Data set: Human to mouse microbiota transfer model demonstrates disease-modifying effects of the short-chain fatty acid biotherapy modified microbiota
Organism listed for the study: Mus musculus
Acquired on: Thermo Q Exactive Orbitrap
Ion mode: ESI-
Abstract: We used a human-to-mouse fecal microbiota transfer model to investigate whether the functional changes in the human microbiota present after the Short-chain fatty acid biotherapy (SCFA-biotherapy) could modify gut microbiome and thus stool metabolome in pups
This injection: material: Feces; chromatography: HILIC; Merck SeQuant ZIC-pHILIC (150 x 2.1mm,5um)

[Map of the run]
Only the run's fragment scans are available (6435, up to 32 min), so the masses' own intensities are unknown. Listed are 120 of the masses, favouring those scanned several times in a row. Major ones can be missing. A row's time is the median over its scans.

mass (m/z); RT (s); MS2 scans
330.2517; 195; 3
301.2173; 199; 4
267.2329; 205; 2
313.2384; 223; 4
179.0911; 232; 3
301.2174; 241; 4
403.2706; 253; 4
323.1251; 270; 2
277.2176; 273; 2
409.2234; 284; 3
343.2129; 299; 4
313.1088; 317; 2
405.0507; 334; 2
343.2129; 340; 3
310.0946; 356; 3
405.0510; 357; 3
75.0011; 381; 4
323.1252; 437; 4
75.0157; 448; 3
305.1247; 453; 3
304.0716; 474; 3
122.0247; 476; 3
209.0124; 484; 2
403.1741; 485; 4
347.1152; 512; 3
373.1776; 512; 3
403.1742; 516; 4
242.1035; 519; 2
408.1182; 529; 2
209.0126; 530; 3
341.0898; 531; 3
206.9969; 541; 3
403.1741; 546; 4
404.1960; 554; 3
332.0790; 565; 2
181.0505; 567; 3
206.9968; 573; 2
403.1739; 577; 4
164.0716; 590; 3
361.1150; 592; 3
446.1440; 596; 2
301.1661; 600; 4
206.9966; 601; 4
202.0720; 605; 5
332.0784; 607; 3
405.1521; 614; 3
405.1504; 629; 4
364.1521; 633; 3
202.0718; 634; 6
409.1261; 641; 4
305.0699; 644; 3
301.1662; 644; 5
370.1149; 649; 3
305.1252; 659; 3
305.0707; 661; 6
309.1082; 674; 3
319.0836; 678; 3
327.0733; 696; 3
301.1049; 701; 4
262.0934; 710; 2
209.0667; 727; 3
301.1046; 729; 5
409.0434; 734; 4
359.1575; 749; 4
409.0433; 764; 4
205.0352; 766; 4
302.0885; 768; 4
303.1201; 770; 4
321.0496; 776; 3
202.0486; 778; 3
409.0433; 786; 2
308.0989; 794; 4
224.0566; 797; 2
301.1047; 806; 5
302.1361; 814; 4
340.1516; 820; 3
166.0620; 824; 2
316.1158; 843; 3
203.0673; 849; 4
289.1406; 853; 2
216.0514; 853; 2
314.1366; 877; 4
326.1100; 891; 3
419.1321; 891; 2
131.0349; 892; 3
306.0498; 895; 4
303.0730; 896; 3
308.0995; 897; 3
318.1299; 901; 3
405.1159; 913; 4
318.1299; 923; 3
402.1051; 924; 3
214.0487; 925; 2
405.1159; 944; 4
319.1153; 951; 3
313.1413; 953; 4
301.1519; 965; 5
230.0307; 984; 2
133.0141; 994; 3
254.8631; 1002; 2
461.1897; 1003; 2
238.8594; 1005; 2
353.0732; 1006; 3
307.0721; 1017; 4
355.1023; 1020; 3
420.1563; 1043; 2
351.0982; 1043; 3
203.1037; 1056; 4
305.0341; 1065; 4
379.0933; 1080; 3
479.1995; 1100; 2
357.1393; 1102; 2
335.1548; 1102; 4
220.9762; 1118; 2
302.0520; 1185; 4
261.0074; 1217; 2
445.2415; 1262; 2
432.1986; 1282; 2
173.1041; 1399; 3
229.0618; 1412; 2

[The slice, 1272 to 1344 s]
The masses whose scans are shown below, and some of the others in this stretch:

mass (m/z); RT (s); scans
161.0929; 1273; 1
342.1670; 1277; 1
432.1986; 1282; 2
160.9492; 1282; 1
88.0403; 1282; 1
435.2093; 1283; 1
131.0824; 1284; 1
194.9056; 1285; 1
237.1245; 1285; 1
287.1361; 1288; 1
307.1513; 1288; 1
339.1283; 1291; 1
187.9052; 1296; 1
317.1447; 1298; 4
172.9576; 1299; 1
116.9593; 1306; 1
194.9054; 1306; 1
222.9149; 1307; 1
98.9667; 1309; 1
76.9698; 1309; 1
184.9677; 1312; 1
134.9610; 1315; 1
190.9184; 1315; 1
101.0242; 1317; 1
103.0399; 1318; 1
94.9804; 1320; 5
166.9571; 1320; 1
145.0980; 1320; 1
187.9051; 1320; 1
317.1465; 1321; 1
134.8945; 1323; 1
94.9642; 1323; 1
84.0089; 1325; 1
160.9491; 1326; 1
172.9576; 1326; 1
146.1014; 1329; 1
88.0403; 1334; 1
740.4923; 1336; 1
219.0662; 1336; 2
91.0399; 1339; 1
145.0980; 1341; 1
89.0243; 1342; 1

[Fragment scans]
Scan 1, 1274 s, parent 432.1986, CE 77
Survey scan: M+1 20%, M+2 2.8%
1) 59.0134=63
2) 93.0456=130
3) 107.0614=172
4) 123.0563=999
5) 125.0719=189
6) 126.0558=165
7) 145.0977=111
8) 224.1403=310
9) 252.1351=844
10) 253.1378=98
Precursor loses C6H12O6 to 252.1351. Candidate ion formulas, none certain: C18H30N3O9- 0.71. The first would be C18H31N3O9 as [M-H]-. Assuming C18H30N3O9-: peaks explained: 252.1351 C12H18N3O3-, 224.1403 C11H18N3O2-, 145.0977 C6H13N2O2-, 126.0558 C6H8NO2-, 125.0719 C6H9N2O-, 123.0563 C6H7N2O-, 107.0614 C6H7N2-, 93.0456 C5H5N2-, 59.0134 C2H3O2-. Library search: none.

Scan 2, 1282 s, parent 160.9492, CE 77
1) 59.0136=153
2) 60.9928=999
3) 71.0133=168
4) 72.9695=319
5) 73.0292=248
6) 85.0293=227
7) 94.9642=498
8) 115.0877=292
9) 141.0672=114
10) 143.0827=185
No formula scored well. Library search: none. The spectrum may be mixed.

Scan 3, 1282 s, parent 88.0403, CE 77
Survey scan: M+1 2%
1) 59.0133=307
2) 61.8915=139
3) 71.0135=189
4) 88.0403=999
Ion C3H6NO2-, likely [M-H]- of C3H7NO2; structure open. Confidence 0.94.
Possible structures for C3H7NO2 [M-H]- (probability):
  Alanine, CC(N)C(=O)O, p=18%
  not listed, p=82%
Annotated peaks:
  59.0133 = C2H3O2- (CH3N lost)
  71.0135 = C3H3O2- (NH3 lost)
  88.0403 = C3H6NO2- (precursor)

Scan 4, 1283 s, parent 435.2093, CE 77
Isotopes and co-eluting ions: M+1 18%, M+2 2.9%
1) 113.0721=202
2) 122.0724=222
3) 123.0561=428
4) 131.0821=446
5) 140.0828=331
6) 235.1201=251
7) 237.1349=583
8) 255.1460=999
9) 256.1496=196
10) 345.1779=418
Precursor loses C6H12O6 to 255.1460. Candidate ion formulas, none certain: C17H31N4O9- 0.84. Assuming C17H31N4O9-: assigned ions: 345.1779 C14H25N4O6-, 255.1460 C11H19N4O3-, 235.1201 C11H15N4O2-, 140.0828 C6H10N3O-, 131.0821 C5H11N2O2-, 123.0561 C6H7N2O-, 122.0724 C6H8N3-, 113.0721 C5H9N2O-. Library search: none.

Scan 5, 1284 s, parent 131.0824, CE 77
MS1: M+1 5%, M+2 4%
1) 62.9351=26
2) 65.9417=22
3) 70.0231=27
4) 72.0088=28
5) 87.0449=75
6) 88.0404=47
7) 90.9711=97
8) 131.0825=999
Ion formula probably C5H11N2O2-.

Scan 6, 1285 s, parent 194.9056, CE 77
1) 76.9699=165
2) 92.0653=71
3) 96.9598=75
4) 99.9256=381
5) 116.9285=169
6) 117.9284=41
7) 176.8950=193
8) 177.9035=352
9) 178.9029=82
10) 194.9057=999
Reads as inorganic or metal-containing ion. Confidence 0.80.

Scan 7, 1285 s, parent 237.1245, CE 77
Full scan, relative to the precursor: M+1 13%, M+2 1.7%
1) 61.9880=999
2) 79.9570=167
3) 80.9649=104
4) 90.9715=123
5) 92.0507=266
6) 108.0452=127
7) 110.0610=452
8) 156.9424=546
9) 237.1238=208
Ion formula probably C12H17N2O3-. Confidence 0.73.
Annotated peaks:
  92.0507 = C6H6N-
  108.0452 = C6H6NO-
  110.0610 = C6H8NO-
  237.1238 = C12H17N2O3- (precursor)

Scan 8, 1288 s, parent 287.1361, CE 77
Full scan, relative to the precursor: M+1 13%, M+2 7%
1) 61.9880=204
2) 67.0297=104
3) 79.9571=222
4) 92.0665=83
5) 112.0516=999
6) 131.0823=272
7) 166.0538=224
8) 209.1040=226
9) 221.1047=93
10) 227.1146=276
Ion formula probably C11H19N4O5-. Confidence 0.73.
Annotated peaks:
  67.0297 = C3H3N2-
  112.0516 = C4H6N3O-
  131.0823 = C5H11N2O2-
  209.1040 = C9H13N4O2- (C2H6O3 lost)
  221.1047 = C10H13N4O2-
  227.1146 = C9H15N4O3- (C2H4O2 lost)

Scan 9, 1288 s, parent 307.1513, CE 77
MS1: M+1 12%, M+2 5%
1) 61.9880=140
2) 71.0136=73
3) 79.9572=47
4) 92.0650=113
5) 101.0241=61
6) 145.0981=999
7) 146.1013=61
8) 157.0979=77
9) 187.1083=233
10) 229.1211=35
The ion is C12H23N2O7-. Confidence 1.00. Likely class: Carboxylic acids and derivatives.
Annotated peaks:
  71.0136 = C3H3O2-
  101.0241 = C4H5O3-
  145.0981 = C6H13N2O2-
  157.0979 = C7H13N2O2-
  187.1083 = C8H15N2O3-

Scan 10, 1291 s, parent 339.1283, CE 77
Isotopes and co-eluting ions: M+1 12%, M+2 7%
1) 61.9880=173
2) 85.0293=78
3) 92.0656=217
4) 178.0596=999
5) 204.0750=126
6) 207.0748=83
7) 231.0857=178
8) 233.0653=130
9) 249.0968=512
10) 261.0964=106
Ion formula probably C12H20N4NaO6-. This ion alone may not settle the call. Confidence 0.77.
Annotated peaks:
  85.0293 = C4H5O2-
  178.0596 = C6H9N3NaO2-
  204.0750 = C8H11N3NaO2-
  207.0748 = C8H12N2NaO3-
  231.0857 = C9H12N4NaO2-
  233.0653 = C8H10N4NaO3-
  249.0968 = C9H14N4NaO3- (C3H6O3 lost)
  261.0964 = C10H14N4NaO3- (C2H6O3 lost)

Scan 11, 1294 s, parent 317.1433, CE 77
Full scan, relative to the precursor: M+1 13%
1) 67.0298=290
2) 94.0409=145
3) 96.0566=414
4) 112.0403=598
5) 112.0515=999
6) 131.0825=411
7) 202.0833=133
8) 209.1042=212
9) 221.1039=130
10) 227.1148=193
By mass alone: 131.0825 C5H11N2O2-, 112.0515 C4H6N3O-, 112.0403 C5H6NO2-, 96.0566 C4H6N3-, 94.0409 C4H4N3-, 67.0298 C3H3N2-. No formula scored well. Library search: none.

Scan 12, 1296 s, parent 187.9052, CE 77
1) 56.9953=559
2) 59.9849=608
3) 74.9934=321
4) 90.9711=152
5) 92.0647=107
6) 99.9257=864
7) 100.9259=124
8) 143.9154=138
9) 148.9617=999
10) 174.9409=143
Reads as inorganic or metal-containing ion. Confidence 0.80.

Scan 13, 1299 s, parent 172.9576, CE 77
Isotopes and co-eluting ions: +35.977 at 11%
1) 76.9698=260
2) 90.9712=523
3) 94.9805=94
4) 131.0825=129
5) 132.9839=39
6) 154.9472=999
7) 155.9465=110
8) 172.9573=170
Precursor loses H2O to 154.9472. No formula scored well. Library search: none.

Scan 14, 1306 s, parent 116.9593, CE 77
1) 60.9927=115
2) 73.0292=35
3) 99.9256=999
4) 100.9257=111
Reads as inorganic or metal-containing ion. Confidence 0.80. The spectrum may be mixed.

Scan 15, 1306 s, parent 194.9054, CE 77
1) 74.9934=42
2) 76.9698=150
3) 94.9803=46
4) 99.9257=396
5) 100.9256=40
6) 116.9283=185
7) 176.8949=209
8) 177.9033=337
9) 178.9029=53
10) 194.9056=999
Reads as inorganic or metal-containing ion. Confidence 0.80.

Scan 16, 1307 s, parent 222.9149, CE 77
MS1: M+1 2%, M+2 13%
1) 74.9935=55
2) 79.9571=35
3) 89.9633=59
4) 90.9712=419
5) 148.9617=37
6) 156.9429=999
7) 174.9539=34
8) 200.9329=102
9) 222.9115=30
Reads as inorganic or metal-containing ion. Confidence 0.80.

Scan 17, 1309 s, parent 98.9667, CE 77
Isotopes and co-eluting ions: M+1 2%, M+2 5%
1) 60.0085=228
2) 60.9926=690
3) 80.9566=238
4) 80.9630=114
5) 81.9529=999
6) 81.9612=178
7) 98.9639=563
Reads as inorganic or metal-containing ion. Confidence 0.80.

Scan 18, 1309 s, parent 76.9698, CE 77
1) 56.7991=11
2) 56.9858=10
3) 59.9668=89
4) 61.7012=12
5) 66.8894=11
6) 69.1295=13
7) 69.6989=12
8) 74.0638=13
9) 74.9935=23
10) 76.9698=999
Reads as inorganic or metal-containing ion. Confidence 0.65.

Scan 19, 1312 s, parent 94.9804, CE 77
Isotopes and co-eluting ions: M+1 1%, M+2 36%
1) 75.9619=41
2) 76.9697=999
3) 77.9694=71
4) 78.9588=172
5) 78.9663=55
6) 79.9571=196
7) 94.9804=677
Reads as inorganic or metal-containing ion. Confidence 0.80.

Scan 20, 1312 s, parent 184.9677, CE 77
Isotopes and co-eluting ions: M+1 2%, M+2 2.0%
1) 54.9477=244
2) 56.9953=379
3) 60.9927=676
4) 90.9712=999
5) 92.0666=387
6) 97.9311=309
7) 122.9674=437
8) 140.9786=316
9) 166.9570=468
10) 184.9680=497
Reads as inorganic or metal-containing ion. Confidence 0.80.

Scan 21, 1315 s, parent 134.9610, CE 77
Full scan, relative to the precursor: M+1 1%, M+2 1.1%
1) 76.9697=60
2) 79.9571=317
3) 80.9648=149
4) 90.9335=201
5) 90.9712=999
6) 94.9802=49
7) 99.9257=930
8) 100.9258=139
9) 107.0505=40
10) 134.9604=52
Reads as inorganic or metal-containing ion. Confidence 0.80.

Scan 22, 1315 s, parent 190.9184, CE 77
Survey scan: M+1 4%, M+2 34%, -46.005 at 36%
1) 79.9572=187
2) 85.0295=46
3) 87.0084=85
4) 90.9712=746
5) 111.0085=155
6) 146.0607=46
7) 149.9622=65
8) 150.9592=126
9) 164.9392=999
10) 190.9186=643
Reads as inorganic or metal-containing ion. Confidence 0.80.

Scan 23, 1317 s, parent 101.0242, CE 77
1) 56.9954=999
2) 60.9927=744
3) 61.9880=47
Ion formula probably C4H5O3-. The call may need more than this one scan. Some main peaks are unassigned, so the spectrum may be mixed. The spectrum may be mixed.

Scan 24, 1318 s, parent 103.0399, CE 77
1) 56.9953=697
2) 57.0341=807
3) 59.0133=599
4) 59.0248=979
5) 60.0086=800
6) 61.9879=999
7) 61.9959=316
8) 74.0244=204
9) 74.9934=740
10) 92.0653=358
The ion is C4H7O3-. Some main peaks are unassigned, so the spectrum may be mixed. The spectrum may be mixed.

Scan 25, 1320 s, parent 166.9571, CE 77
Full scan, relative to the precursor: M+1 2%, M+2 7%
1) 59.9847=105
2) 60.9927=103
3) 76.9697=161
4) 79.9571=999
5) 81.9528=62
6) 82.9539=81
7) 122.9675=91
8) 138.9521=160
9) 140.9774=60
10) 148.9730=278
Reads as inorganic or metal-containing ion. Confidence 0.80.

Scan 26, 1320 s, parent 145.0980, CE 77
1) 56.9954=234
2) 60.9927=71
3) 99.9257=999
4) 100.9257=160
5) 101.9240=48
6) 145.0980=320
Ion C6H13N2O2-, likely [M-H]- of C6H14N2O2; structure open. Some main peaks are unassigned, so the spectrum may be mixed. The spectrum may be mixed.

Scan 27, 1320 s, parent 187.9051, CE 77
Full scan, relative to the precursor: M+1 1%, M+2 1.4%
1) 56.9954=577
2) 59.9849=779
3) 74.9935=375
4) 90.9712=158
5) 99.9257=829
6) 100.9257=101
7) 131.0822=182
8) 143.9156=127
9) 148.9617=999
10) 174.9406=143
Reads as inorganic or metal-containing ion. Confidence 0.80.

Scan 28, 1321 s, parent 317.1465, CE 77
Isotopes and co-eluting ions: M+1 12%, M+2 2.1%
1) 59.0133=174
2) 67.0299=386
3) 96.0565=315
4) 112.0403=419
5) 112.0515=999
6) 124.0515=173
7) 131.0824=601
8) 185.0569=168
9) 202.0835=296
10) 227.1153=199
Ion C12H21N4O6-, likely [M-H]- of C12H22N4O6; structure open. Confidence 0.78.
Possible structures for C12H22N4O6 [M-H]- (probability):
  Imidazolone A, NC(CCCN=C1NC(=O)C(CC(O)C(O)CO)N1)C(=O)O, p=19%
  NC1=NC(CC(O)C(O)CO)C(=O)N1CCCC(N)C(=O)O, p=4%
  not listed, p=77%
Annotated peaks:
  59.0133 = C2H3O2-
  67.0299 = C3H3N2-
  96.0565 = C4H6N3-
  112.0403 = C5H6NO2-
  112.0515 = C4H6N3O-
  124.0515 = C5H6N3O-
  131.0824 = C5H11N2O2-
  185.0569 = C7H9N2O4-
  202.0835 = C7H12N3O4-
  227.1153 = C9H15N4O3- (C3H6O3 lost)

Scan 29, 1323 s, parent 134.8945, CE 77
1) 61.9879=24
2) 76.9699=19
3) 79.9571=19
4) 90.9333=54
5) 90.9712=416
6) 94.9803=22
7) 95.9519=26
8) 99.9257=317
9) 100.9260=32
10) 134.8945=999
Reads as inorganic or metal-containing ion. Confidence 0.80. The spectrum may be mixed.

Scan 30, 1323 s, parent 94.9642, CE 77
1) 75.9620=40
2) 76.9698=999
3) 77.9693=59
Reads as inorganic or metal-containing ion. Confidence 0.80. The spectrum may be mixed.

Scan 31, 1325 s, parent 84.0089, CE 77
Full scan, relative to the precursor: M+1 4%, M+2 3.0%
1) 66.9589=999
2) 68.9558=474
Ion formula probably C3H2NO2-.

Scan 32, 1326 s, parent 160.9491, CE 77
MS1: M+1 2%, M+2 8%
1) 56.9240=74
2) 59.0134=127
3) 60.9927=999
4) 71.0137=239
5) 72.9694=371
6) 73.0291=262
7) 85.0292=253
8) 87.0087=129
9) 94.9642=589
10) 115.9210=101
No formula scored well. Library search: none.

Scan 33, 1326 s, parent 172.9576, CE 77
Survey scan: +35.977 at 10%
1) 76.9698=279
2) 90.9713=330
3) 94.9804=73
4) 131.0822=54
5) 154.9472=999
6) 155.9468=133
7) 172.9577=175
Reads as inorganic or metal-containing ion. Confidence 0.80.

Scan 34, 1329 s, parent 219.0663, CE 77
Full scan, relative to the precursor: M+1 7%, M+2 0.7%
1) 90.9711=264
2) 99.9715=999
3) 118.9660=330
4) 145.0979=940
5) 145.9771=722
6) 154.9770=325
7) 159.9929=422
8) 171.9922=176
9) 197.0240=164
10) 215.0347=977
Precursor loses C3H9N to 159.9929. By mass alone: 145.0979 C6H13N2O2-. No formula scored well. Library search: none.

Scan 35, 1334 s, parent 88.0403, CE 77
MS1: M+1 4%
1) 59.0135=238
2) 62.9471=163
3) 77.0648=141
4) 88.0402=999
Ion C3H6NO2-, likely [M-H]- of C3H7NO2; structure open.

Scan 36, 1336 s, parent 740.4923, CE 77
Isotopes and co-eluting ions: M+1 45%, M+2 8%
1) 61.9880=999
Candidate ion formulas, none certain: C40H70NO11- 0.24. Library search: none.

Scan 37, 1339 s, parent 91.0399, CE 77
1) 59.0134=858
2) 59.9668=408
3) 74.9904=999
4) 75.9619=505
Ion C3H7O3-, likely [M-H]- of C3H8O3; structure open. The spectrum may be mixed.

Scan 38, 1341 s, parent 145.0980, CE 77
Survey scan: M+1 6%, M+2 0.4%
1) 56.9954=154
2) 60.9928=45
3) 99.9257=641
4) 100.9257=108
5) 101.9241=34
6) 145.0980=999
Ion C6H13N2O2-, likely [M-H]- of C6H14N2O2; structure open.

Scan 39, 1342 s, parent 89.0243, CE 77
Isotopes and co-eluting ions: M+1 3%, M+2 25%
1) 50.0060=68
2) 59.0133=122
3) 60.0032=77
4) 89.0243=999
Ion C3H5O3-, likely [M-H]- of C3H6O3; structure open.

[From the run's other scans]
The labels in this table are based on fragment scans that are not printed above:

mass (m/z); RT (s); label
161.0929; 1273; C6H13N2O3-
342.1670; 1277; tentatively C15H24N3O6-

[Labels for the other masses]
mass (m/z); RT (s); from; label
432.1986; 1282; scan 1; unknown
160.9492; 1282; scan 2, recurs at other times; unknown (perhaps background, or a peak's tail)
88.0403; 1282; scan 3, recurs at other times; probably C3H7NO2 [M-H]- (perhaps background, or a peak's tail)
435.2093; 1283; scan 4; unknown
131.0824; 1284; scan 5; tentatively C5H11N2O2-
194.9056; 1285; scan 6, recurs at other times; probably an inorganic or metal-containing ion (perhaps background, or a peak's tail)
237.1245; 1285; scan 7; tentatively C12H17N2O3-
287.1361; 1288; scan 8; tentatively C11H19N4O5-
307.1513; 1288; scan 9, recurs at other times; C12H23N2O7- (perhaps background, or a peak's tail)
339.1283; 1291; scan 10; tentatively C12H20N4NaO6-
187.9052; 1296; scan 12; probably an inorganic or metal-containing ion
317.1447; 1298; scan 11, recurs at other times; unknown (perhaps background, or a peak's tail)
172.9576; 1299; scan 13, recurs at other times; unknown (perhaps background, or a peak's tail)
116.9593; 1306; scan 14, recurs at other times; probably an inorganic or metal-containing ion (perhaps background, or a peak's tail)
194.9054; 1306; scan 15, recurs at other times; probably an inorganic or metal-containing ion (perhaps background, or a peak's tail)
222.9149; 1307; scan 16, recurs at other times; probably an inorganic or metal-containing ion (perhaps background, or a peak's tail)
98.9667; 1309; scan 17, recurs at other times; probably an inorganic or metal-containing ion (perhaps background, or a peak's tail)
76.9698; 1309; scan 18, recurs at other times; probably an inorganic or metal-containing ion (perhaps background, or a peak's tail)
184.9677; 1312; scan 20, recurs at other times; probably an inorganic or metal-containing ion (perhaps background, or a peak's tail)
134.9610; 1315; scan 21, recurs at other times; probably an inorganic or metal-containing ion (perhaps background, or a peak's tail)
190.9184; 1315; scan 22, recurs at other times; probably an inorganic or metal-containing ion (perhaps background, or a peak's tail)
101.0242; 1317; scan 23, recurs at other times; tentatively C4H5O3- (the spectrum may be mixed) (perhaps background, or a peak's tail)
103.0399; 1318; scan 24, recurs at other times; probably C4H7O3- (the spectrum may be mixed) (perhaps background, or a peak's tail)
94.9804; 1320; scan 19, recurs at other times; probably an inorganic or metal-containing ion (perhaps background, or a peak's tail)
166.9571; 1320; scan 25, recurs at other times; probably an inorganic or metal-containing ion (perhaps background, or a peak's tail)
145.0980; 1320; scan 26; probably C6H14N2O2 [M-H]- (the spectrum may be mixed)
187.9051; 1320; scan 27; probably an inorganic or metal-containing ion
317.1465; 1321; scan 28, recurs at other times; probably C12H22N4O6 [M-H]- (perhaps background, or a peak's tail)
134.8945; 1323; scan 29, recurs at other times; probably an inorganic or metal-containing ion (perhaps background, or a peak's tail)
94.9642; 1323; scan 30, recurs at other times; probably an inorganic or metal-containing ion (perhaps background, or a peak's tail)
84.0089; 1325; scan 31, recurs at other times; tentatively C3H2NO2- (perhaps background, or a peak's tail)
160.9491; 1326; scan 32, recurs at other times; unknown (perhaps background, or a peak's tail)
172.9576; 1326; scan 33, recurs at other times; probably an inorganic or metal-containing ion (perhaps background, or a peak's tail)
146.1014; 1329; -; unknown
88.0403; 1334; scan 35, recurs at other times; probably C3H7NO2 [M-H]- (perhaps background, or a peak's tail)
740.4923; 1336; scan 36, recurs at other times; unknown (perhaps background, or a peak's tail)
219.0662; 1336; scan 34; unknown
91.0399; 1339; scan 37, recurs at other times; probably C3H8O3 [M-H]- (the spectrum may be mixed) (perhaps background, or a peak's tail)
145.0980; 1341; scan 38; probably C6H14N2O2 [M-H]-
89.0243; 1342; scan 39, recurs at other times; probably C3H6O3 [M-H]- (perhaps background, or a peak's tail)